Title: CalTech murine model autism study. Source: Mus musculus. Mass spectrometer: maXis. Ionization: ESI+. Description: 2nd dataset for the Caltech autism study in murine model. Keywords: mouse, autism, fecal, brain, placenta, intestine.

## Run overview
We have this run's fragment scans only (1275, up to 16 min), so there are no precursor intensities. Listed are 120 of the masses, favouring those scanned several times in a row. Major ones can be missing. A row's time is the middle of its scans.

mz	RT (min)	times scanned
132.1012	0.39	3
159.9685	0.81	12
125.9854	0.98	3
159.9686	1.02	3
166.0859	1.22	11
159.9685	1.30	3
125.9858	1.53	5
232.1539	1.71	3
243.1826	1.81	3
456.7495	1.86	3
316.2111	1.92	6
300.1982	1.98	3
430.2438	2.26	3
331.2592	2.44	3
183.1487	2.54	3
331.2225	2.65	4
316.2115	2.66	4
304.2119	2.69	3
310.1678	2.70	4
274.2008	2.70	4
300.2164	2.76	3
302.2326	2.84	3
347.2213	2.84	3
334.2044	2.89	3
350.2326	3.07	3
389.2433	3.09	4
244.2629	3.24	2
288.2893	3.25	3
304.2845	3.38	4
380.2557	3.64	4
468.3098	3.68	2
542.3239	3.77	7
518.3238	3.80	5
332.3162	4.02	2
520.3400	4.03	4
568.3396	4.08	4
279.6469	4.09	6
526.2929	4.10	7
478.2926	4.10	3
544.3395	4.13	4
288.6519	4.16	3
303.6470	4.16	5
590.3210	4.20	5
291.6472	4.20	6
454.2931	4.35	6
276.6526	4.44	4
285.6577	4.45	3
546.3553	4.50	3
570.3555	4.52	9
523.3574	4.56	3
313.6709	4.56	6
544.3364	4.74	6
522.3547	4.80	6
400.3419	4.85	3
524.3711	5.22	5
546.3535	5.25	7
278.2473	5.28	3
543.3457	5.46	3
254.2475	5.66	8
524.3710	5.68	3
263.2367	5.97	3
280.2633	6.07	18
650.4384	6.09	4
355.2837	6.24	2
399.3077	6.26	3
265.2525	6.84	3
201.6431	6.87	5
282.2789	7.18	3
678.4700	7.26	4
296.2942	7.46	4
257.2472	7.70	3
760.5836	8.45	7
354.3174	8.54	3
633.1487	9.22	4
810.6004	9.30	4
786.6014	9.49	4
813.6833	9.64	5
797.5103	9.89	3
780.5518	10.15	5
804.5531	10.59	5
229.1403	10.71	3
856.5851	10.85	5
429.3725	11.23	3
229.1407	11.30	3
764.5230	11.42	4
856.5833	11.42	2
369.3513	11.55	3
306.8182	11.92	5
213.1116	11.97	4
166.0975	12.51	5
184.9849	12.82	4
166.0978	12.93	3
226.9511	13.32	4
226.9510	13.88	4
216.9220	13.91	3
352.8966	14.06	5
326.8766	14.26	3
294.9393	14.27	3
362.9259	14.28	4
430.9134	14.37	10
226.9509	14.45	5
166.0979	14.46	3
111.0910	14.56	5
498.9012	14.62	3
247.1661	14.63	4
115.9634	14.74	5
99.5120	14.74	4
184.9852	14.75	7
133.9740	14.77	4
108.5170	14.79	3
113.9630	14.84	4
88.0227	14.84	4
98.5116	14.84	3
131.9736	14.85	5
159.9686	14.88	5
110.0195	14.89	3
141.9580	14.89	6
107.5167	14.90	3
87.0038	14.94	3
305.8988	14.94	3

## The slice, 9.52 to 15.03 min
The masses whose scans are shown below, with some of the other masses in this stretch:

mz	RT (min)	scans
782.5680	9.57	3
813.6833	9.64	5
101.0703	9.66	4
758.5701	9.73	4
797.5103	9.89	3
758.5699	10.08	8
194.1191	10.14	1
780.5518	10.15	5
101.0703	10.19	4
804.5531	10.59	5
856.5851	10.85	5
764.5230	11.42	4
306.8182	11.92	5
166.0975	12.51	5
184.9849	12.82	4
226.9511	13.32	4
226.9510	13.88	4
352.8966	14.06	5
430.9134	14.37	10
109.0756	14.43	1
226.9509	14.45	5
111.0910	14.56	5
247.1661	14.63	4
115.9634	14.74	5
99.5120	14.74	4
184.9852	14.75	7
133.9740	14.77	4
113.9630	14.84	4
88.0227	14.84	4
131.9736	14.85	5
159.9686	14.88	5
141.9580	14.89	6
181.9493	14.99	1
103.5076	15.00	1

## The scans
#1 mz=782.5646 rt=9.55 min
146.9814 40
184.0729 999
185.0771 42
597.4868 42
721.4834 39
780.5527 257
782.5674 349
Ion formula probably C44H81NO8P+. Confidence 0.70. Class: Glycerophospholipids.
Peak formulas, by exact mass:
  184.0729: C5H15NO4P+
  782.5674: precursor

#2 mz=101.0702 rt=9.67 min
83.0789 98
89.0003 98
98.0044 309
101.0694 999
Ion formula probably C4H9N2O+. This scan alone may not settle the call.

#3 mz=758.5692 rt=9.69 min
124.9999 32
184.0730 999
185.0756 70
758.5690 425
Tentatively the lipid PC 34:2 (C42H80NO8P, [M+H]+). Confidence 0.54.
Peak formulas, by exact mass:
  184.0730: C5H15NO4P+
  758.5690: precursor

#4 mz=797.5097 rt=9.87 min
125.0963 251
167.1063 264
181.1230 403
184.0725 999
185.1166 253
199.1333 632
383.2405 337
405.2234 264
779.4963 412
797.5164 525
Precursor loses H2O to 779.4963. No confident formula. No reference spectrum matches.

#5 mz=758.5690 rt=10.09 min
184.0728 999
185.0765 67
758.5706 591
Tentatively the lipid PC 34:2 (C42H80NO8P, [M+H]+). Confidence 0.54.
Peak formulas, by exact mass:
  184.0728: C5H15NO4P+
  758.5706: precursor

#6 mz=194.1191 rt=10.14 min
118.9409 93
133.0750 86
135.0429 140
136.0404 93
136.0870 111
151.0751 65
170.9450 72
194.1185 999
Ion formula probably C11H16NO2+. This scan alone may not settle the call.

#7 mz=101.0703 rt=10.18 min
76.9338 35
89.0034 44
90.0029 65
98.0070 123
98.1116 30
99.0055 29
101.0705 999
Ion formula probably C4H9N2O+. This scan alone may not settle the call.

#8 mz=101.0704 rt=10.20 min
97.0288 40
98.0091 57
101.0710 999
Ion formula probably C4H9N2O+. This scan alone may not settle the call.

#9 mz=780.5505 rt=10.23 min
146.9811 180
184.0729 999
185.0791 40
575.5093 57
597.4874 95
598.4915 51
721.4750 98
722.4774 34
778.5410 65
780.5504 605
Ion formula probably C42H80NNaO8P+. Confidence 0.62. Class: Glycerophospholipids.
Peak formulas, by exact mass:
  146.9811: C2H5NaO4P+
  721.4750: C39H71NaO8P+ loss of C3H9N
  780.5504: precursor

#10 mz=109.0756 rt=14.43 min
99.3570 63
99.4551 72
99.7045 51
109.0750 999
Ion formula probably C6H9N2+. Possibly formed in the source.

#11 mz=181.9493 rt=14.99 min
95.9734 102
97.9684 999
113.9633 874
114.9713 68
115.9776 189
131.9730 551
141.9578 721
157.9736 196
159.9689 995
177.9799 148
Likely inorganic or metal-containing ion. Confidence 0.80.

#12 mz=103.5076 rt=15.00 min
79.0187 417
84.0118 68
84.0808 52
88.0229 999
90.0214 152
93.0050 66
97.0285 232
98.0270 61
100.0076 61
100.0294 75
No confident formula. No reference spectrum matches.

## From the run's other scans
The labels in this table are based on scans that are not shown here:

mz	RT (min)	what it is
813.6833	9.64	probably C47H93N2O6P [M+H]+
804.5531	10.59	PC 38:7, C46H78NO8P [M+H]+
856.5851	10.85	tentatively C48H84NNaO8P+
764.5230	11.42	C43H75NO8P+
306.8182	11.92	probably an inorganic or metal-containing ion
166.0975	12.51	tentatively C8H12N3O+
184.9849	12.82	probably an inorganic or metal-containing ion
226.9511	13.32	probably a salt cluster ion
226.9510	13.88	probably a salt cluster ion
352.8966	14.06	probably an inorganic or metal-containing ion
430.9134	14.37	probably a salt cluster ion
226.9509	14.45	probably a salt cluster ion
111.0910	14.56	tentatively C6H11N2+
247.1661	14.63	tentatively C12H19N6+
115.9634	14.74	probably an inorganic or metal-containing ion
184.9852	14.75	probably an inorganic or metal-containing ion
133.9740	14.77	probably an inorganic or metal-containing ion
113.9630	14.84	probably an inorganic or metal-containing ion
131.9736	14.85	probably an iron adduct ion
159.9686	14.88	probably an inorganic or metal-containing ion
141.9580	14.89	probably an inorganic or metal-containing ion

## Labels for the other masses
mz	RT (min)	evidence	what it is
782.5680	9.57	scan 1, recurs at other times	tentatively C44H81NO8P+ (perhaps background, or a peak's tail)
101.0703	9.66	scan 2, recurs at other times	tentatively C4H9N2O+ (perhaps background, or a peak's tail)
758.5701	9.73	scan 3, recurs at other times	tentatively PC 34:2, C42H80NO8P [M+H]+ (perhaps background, or a peak's tail)
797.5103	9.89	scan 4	unlabelled
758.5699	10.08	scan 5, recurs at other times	tentatively PC 34:2, C42H80NO8P [M+H]+ (perhaps background, or a peak's tail)
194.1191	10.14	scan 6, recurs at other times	tentatively C11H16NO2+ (perhaps background, or a peak's tail)
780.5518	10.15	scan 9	tentatively C42H80NNaO8P+
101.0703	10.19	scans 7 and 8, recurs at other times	tentatively C4H9N2O+ (perhaps background, or a peak's tail)
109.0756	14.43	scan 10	tentatively C6H9N2+
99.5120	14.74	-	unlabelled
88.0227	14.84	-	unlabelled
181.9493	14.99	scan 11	probably an inorganic or metal-containing ion
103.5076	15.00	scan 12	unlabelled